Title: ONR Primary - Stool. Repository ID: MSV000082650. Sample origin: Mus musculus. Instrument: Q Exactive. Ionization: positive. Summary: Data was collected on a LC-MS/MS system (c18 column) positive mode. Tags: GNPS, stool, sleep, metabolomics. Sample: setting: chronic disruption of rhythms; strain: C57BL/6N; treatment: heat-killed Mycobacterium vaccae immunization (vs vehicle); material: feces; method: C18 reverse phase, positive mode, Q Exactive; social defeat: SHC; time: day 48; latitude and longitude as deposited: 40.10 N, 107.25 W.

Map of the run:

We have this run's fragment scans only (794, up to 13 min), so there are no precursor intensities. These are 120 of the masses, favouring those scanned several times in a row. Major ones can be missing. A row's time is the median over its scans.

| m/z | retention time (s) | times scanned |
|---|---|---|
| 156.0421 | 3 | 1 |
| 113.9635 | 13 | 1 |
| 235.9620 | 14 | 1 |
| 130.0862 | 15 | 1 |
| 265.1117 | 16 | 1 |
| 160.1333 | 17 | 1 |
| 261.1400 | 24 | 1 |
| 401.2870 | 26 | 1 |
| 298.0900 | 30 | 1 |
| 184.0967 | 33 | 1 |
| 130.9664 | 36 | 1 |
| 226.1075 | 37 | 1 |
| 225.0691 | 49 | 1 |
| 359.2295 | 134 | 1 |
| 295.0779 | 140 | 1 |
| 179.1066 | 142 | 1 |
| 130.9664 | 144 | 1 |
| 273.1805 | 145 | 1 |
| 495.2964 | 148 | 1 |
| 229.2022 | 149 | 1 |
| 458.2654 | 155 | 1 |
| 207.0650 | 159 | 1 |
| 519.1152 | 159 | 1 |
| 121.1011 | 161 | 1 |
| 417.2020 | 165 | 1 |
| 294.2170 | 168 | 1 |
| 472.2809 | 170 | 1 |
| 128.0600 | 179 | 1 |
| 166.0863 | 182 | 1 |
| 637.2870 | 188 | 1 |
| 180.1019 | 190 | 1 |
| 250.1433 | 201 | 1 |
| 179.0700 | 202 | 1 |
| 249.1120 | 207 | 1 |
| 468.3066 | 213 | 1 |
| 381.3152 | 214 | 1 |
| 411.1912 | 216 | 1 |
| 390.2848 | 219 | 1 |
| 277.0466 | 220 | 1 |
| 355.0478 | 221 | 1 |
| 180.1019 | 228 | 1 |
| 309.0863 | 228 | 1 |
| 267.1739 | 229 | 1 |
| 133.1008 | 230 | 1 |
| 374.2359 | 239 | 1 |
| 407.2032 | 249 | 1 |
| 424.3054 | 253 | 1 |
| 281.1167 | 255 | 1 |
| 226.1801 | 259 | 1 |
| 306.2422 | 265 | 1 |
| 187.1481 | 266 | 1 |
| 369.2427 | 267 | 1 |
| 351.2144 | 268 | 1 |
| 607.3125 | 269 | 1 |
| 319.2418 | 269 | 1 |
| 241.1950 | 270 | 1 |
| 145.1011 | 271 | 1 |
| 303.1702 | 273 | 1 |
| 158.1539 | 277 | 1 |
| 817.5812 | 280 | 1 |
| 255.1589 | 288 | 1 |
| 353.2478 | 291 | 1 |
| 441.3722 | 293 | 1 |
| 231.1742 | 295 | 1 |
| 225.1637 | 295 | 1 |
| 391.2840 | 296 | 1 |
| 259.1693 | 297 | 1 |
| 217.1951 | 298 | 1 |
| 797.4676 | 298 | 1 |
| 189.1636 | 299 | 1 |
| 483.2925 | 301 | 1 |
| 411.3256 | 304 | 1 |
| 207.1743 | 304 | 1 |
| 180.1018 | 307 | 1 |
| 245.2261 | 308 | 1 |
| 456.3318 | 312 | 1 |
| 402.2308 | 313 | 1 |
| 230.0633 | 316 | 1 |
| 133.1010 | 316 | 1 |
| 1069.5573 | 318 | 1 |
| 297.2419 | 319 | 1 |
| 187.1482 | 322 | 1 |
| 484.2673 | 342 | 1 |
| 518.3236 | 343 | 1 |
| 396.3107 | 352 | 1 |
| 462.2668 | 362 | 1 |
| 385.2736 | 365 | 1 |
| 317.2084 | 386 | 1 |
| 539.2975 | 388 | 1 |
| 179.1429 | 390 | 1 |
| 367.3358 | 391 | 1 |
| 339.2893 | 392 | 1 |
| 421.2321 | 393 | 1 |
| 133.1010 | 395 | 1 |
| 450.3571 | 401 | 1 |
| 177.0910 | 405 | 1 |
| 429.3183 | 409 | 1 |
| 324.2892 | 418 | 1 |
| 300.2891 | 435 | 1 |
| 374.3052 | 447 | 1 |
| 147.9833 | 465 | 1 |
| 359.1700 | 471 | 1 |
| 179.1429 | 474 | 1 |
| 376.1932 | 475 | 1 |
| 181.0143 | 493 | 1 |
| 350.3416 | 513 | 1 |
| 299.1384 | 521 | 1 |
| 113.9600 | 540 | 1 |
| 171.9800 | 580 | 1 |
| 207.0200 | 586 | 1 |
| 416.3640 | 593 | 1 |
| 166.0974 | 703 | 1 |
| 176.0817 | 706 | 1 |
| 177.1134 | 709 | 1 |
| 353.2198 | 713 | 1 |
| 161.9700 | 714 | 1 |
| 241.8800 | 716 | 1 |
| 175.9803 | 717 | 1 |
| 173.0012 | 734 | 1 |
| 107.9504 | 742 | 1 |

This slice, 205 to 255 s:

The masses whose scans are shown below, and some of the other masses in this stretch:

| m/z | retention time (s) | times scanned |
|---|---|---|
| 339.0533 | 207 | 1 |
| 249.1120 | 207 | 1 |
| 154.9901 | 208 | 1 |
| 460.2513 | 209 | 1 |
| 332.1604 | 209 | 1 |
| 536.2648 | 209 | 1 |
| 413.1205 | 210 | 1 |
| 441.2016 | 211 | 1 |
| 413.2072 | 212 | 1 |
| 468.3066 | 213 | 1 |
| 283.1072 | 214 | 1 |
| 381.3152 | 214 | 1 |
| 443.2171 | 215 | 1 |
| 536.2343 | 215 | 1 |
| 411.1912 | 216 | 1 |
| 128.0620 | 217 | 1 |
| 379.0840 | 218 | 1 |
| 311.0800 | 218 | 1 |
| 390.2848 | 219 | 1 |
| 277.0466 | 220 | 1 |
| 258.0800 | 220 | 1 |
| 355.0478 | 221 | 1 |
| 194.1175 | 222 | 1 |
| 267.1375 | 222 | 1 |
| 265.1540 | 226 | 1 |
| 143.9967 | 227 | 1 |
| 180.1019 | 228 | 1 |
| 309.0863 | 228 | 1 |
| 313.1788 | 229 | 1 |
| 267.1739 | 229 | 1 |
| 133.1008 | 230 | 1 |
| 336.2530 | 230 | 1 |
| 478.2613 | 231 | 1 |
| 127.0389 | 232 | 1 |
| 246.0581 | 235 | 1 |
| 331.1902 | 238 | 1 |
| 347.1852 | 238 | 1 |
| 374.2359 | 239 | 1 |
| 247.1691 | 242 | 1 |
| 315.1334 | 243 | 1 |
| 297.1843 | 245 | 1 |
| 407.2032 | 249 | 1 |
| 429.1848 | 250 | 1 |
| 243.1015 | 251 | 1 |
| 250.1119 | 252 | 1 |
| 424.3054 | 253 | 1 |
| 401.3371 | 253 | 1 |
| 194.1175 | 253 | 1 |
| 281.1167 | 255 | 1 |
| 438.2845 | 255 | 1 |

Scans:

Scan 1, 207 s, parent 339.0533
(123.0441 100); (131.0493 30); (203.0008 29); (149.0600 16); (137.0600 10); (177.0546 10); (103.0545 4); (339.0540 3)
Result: Ion C15H15O7S+, likely [M+H]+ of C15H14O7S; structure open.
Peaks:
123.0441: C7H7O2+
131.0493: C9H7O+
137.0600: C8H9O2+
149.0600: C9H9O2+ loss of C6H6O5S
177.0546: C10H9O3+ loss of C5H6O4S
203.0008: C7H7O5S+ loss of C8H8O2
339.0540: C15H15O7S+ (precursor)
Candidates for C15H14O7S [M+H]+, with the chance of each:
O=S(=O)(O)Oc1cc(C2CCc3ccc(O)cc3O2)ccc1O (in silico): 5%
O=S(=O)(O)Oc1cccc(C2Oc3cc(O)ccc3CC2O)c1: 5%
O=S(=O)(O)Oc1ccc2c(c1)OC(c1ccc(O)c(O)c1)CC2 (in silico): 4%
not listed: 86%

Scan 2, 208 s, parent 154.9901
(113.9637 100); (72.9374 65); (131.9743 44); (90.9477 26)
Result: Reads as inorganic or metal-containing ion.

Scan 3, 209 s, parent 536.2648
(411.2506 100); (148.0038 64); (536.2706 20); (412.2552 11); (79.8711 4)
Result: Tentatively CC(CCC(=O)NCCS(=O)(=O)O)C1CCC2C3C(O)CC4CC(O)CCC4(C)C3CC(=O)C12C or a related isomer (C26H43NO7S, [M+Na]+). Likely class: Steroids and steroid derivatives.
Peaks:
411.2506: C24H36NaO4+ loss of C2H7NO3S
536.2706: C26H43NNaO7S+ (precursor)

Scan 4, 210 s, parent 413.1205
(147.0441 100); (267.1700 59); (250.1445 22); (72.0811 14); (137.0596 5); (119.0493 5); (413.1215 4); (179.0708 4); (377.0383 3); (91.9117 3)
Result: Ion formula probably C20H22NaO8+.
Peaks:
119.0493: C8H7O+
137.0596: C8H9O2+
147.0441: C9H7O2+
179.0708: C10H11O3+
413.1215: C20H22NaO8+ (precursor)

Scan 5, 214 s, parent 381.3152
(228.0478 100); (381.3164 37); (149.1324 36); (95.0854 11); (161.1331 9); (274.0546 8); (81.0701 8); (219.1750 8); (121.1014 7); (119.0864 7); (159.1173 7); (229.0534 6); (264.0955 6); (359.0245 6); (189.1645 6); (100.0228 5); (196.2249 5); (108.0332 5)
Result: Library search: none. Formula: undetermined. Low-mass fragments fit 161.1331 C12H17+, 159.1173 C12H15+, 149.1324 C11H17+, 121.1014 C9H13+, 95.0854 C7H11+, 81.0701 C6H9+.

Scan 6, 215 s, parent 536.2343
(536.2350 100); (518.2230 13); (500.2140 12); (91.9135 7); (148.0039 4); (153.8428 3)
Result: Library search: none. Formula: undetermined. Neutral losses: H2O to 518.2230, 2 H2O to 500.2140.

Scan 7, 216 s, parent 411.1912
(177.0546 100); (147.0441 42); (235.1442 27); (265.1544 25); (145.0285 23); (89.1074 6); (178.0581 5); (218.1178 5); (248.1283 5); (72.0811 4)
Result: [M+H]+ of C23H26N2O5, probably COc1cc(C=CC(=O)NCCCCNC(=O)C=Cc2ccc(O)cc2)ccc1O. Likely class: Cinnamic acids and derivatives.
Peaks:
72.0811: C4H10N+
89.1074: C4H13N2+
145.0285: C9H5O2+
147.0441: C9H7O2+ coumaroyl acylium
177.0546: C10H9O3+ feruloyl acylium
218.1178: C13H16NO2+ (piece *CCCCNC(=O)C=Cc1ccc(O)cc1)
235.1442: C13H19N2O2+ (piece *NCCCCNC(=O)C=Cc1ccc(O)cc1)
248.1283: C14H18NO3+ (piece *CCCCNC(=O)C=Cc1ccc(O)c(OC)c1)
265.1544: C14H21N2O3+ loss of C9H6O2
Candidates for C23H26N2O5 [M+H]+, with the chance of each:
COc1cc(C=CC(=O)NCCCCNC(=O)C=Cc2ccc(O)cc2)ccc1O: 71%
Coumaroyl feruloylputrescine, COc1cc(C=CC(=O)N(CCCCN)C(=O)C=Cc2ccc(O)cc2)ccc1O: 4%
not listed: 25%

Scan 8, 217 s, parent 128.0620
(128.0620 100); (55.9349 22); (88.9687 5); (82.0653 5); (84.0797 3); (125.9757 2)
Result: Reads as inorganic or metal-containing ion. A better scan would help confirm this.

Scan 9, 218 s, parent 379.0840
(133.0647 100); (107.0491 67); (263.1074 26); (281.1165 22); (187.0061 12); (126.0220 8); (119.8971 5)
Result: Tentatively Enterolactone 3''-sulfate, O=C1OCC(Cc2cccc(OS(=O)(=O)O)c2)C1Cc1cccc(O)c1 or a related isomer (C18H18O7S, [M+H]+).
Peaks:
107.0491: C7H7O+
133.0647: C9H9O+
187.0061: C7H7O4S+ loss of C11H12O3
281.1165: C18H17O3+ loss of H2O4S

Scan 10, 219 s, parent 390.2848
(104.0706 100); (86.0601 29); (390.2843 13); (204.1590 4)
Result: Ion formula probably C20H40NO6+. Another ion of the same compound would help confirm this.

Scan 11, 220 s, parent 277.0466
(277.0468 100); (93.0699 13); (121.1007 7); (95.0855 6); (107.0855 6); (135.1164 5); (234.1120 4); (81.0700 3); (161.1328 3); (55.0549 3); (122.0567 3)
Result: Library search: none. Formula candidates: C10H14O7P+, score 0.58. Top candidate: [M+H]+ of C10H13O7P. If C10H14O7P+: fragment formulas: 121.1007 C9H13+, 107.0855 C8H11+, 95.0855 C7H11+, 93.0699 C7H9+, 81.0700 C6H9+, 55.0549 C4H7+.

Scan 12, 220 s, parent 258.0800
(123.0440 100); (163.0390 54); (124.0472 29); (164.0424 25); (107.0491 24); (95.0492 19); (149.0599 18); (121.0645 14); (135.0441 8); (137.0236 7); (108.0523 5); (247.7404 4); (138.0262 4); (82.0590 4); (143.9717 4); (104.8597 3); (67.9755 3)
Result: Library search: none. Formula candidates: C11H16NO4S+, score 0.22. Low-mass fragments fit 123.0440 C7H7O2+, 107.0491 C7H7O+, 95.0492 C6H7O+.

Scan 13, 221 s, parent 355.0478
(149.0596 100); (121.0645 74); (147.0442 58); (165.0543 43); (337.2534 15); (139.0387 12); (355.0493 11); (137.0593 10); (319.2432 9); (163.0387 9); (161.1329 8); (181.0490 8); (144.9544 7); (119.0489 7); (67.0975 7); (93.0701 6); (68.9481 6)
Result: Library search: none. Formula candidates: C15H15O8S+, score 0.88; C18H12ClN2O4+, score 0.10. Top candidate: [M+H]+ of C15H14O8S. If C15H15O8S+: assigned ions: 181.0490 C9H9O4+, 165.0543 C9H9O3+, 163.0387 C9H7O3+, 149.0596 C9H9O2+, 147.0442 C9H7O2+, 139.0387 C7H7O3+, 137.0593 C8H9O2+, 121.0645 C8H9O+, 119.0489 C8H7O+, 93.0701 C7H9+.

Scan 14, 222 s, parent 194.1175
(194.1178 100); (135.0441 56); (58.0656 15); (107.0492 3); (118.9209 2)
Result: [M]+ of C11H16NO2; best candidate, uncertain: (4-carboxyphenyl)methyl-trimethylazanium, C[N+](C)(C)Cc1ccc(C(=O)O)cc1.
Peaks:
58.0656: C3H8N+ loss of C8H8O2
107.0492: C7H7O+ loss of C4H9NO
135.0441: C8H7O2+ loss of C3H9N
194.1178: C11H16NO2+ (precursor)
Candidates for C11H16NO2 [M]+, with the chance of each:
(4-carboxyphenyl)methyl-trimethylazanium, C[N+](C)(C)Cc1ccc(C(=O)O)cc1: 58%
(3-carboxyphenyl)methyl-trimethylazanium, C[N+](C)(C)Cc1cccc(C(=O)O)c1: 6%
not listed: 36%

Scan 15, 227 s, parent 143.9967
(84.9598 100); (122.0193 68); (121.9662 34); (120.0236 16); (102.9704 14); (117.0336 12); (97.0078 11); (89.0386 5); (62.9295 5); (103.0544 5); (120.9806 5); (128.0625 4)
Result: Reads as inorganic or metal-containing ion. A better scan would help confirm this.

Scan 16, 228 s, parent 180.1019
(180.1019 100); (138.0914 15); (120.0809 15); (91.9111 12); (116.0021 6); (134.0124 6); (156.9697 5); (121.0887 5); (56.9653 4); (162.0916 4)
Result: Ion formula probably C10H14NO2+.
Peaks:
120.0809: C8H10N+ loss of C2H4O2
121.0887: C8H11N+•
138.0914: C8H12NO+ loss of C2H2O
162.0916: C10H12NO+ loss of H2O
180.1019: C10H14NO2+ (precursor)

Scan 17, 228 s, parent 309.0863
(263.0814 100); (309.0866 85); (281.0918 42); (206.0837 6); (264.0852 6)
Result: [M+H]+ of C17H12N2O4, probably Flazin, O=C(O)c1cc2c([nH]c3ccccc32)c(-c2ccc(CO)o2)n1.
Peaks:
263.0814: C16H11N2O2+ loss of CH2O2
281.0918: C16H13N2O3+ loss of CO
309.0866: C17H13N2O4+ (precursor)
Candidates for C17H12N2O4 [M+H]+, with the chance of each:
Flazin, O=C(O)c1cc2c([nH]c3ccccc32)c(-c2ccc(CO)o2)n1: 75%
not listed: 25%

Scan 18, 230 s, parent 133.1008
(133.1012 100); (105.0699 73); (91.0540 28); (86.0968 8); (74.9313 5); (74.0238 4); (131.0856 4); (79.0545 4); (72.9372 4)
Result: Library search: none. Formula: undetermined. Neutral losses: C2H4 to 105.0699, C3H6 to 91.0540. Low-mass fragments fit 131.0856 C10H11+, 105.0699 C8H9+, 91.0540 C7H7+, 79.0545 C6H7+.

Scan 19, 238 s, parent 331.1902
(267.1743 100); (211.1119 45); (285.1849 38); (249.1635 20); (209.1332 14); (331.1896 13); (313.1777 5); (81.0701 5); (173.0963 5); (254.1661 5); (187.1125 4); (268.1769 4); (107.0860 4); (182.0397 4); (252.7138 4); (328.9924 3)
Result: Tentatively 15-Hydroxy-7-oxodehydroabietic acid, CC(C)(O)c1ccc2c(c1)C(=O)CC1C(C)(C(=O)O)CCCC21C or a related isomer (C20H26O4, [M+H]+). Likely class: Prenol lipids.
Peaks:
81.0701: C6H9+
107.0860: C8H11+
173.0963: C12H13O+ loss of C8H14O3
187.1125: C13H15O+ loss of C7H12O3
209.1332: C16H17+ loss of C4H10O4
211.1119: C15H15O+ loss of C5H12O3
249.1635: C19H21+
267.1743: C19H23O+ loss of CH2O2 + H2O
285.1849: C19H25O2+ loss of CH2O2
331.1896: C20H27O4+ (precursor)
Candidates for C20H26O4 [M+H]+, with the chance of each:
15-Hydroxy-7-oxodehydroabietic acid, CC(C)(O)c1ccc2c(c1)C(=O)CC1C(C)(C(=O)O)CCCC21C: 24%
C=C(CO)c1ccc2c(c1)C(O)CC1C(C)(C(=O)O)CCCC21C: 12%
not listed: 64%

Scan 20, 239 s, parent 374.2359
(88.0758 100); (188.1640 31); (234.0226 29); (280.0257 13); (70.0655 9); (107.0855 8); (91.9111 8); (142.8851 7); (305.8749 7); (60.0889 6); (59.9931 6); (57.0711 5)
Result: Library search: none. Formula candidates: C19H36NO4S+, score 0.57. Top candidate: [M+H]+ of C19H35NO4S. If C19H36NO4S+: fragment formulas: 188.1640 C10H22NO2+, 107.0855 C8H11+, 88.0758 C4H10NO+, 70.0655 C4H8N+.

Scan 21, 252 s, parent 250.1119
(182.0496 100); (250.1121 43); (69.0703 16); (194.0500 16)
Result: [M+H]+ of C11H15N5S; best candidate, uncertain: N-(3-methylbut-2-enyl)-2-methylsulfanyl-7H-purin-6-amine, CSc1nc(NCC=C(C)C)c2[nH]cnc2n1.
Peaks:
69.0703: C5H9+ loss of C6H7N5S
182.0496: C6H8N5S+ loss of C5H8
194.0500: C7H8N5S+ loss of C4H8
250.1121: C11H16N5S+ (precursor)
Candidates for C11H15N5S [M+H]+, with the chance of each:
N-(3-methylbut-2-enyl)-2-methylsulfanyl-7H-purin-6-amine, CSc1nc(NCC=C(C)C)c2[nH]cnc2n1: 62%
not listed: 38%

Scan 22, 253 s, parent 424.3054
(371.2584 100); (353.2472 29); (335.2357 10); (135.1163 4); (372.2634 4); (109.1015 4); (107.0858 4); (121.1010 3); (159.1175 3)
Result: [M+NH4]+ of C24H38O5; probably 3-Dehydrocholic acid, CC(CCC(=O)O)C1CCC2C3C(O)CC4CC(=O)CCC4(C)C3CC(O)C12C or a near isomer. Likely class: Steroids and steroid derivatives.
Peaks:
109.1015: C8H13+
135.1163: C10H15+
335.2357: C24H31O+
353.2472: C24H33O2+
371.2584: C24H35O3+ loss of 2 H2O + NH3
Candidates for C24H38O5 [M+NH4]+, with the chance of each:
3-Dehydrocholic acid, CC(CCC(=O)O)C1CCC2C3C(O)CC4CC(=O)CCC4(C)C3CC(O)C12C: 38%
not listed: 62%

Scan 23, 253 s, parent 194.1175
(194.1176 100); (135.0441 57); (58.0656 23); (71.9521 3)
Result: [M]+ of C11H16NO2; best candidate, uncertain: (4-carboxyphenyl)methyl-trimethylazanium, C[N+](C)(C)Cc1ccc(C(=O)O)cc1.
Peaks:
58.0656: C3H8N+ loss of C8H8O2
135.0441: C8H7O2+ loss of C3H9N
194.1176: C11H16NO2+ (precursor)
Candidates for C11H16NO2 [M]+, with the chance of each:
(4-carboxyphenyl)methyl-trimethylazanium, C[N+](C)(C)Cc1ccc(C(=O)O)cc1: 58%
(3-carboxyphenyl)methyl-trimethylazanium, C[N+](C)(C)Cc1cccc(C(=O)O)c1: 6%
not listed: 36%

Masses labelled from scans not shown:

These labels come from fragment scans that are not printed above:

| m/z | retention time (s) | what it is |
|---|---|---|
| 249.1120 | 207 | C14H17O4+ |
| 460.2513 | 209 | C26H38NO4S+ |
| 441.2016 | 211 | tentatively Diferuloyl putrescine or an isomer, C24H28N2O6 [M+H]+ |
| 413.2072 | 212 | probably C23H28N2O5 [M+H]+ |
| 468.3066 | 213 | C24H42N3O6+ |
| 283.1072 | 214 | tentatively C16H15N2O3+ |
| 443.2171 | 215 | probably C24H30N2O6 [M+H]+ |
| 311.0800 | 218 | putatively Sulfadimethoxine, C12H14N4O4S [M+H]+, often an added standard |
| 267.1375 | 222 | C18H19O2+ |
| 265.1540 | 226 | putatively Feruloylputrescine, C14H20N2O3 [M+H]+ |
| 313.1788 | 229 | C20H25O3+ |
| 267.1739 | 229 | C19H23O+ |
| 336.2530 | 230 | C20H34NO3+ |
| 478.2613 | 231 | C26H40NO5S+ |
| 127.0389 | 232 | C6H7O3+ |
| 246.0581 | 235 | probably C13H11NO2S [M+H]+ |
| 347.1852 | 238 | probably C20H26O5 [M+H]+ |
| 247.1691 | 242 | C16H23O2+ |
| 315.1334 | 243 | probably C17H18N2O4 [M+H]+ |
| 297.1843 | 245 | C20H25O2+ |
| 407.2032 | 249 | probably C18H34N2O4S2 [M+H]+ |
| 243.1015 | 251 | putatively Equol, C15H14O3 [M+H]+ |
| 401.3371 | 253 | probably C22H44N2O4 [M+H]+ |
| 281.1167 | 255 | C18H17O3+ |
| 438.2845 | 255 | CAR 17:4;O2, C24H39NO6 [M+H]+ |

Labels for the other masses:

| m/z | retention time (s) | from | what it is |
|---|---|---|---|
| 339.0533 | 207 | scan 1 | probably C15H14O7S [M+H]+ |
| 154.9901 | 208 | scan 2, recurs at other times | probably an inorganic or metal-containing ion (perhaps background, or a peak's tail) |
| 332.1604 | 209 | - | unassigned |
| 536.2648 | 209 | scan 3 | tentatively CC(CCC(=O)NCCS(=O)(=O)O)C1CCC2C3C(O)CC4CC(O)CCC4(C)C3CC(=O)C12C or an isomer, C26H43NO7S [M+Na]+ |
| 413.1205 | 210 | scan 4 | tentatively C20H22NaO8+ |
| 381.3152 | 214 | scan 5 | unassigned |
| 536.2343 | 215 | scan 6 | unassigned |
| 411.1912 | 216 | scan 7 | likely COc1cc(C=CC(=O)NCCCCNC(=O)C=Cc2ccc(O)cc2)ccc1O, C23H26N2O5 [M+H]+ |
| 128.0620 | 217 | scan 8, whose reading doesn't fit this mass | unassigned |
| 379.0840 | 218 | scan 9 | tentatively Enterolactone 3''-sulfate or an isomer, C18H18O7S [M+H]+ |
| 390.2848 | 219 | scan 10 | tentatively C20H40NO6+ |
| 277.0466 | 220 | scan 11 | unassigned |
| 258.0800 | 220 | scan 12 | unassigned |
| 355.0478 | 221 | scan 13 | unassigned |
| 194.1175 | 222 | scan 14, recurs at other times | tentatively (4-carboxyphenyl)methyl-trimethylazanium, C11H16NO2 [M]+, usually a lab contaminant (perhaps background, or a peak's tail) |
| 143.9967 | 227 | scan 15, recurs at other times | probably an inorganic or metal-containing ion (perhaps background, or a peak's tail) |
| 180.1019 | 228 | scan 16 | tentatively C10H14NO2+ |
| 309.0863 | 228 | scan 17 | likely Flazin, C17H12N2O4 [M+H]+ |
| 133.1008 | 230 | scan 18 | unassigned |
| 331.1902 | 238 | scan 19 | tentatively 15-Hydroxy-7-oxodehydroabietic acid or an isomer, C20H26O4 [M+H]+ |
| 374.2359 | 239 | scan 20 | unassigned |
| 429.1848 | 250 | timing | probably [M+Na]+ of the molecule that gives 407.2032 (C18H34N2O4S2) |
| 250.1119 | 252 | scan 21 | tentatively N-(3-methylbut-2-enyl)-2-methylsulfanyl-7H-purin-6-amine, C11H15N5S [M+H]+ |
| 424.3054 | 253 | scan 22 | likely 3-Dehydrocholic acid or an isomer, C24H38O5 [M+NH4]+ |
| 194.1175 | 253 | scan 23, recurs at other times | tentatively (4-carboxyphenyl)methyl-trimethylazanium, C11H16NO2 [M]+, usually a lab contaminant (perhaps background, or a peak's tail) |

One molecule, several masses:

- At 249 s, 2 masses probably come from one molecule, C18H34N2O4S2: 407.2032 [M+H]+ and 429.1848 [M+Na]+.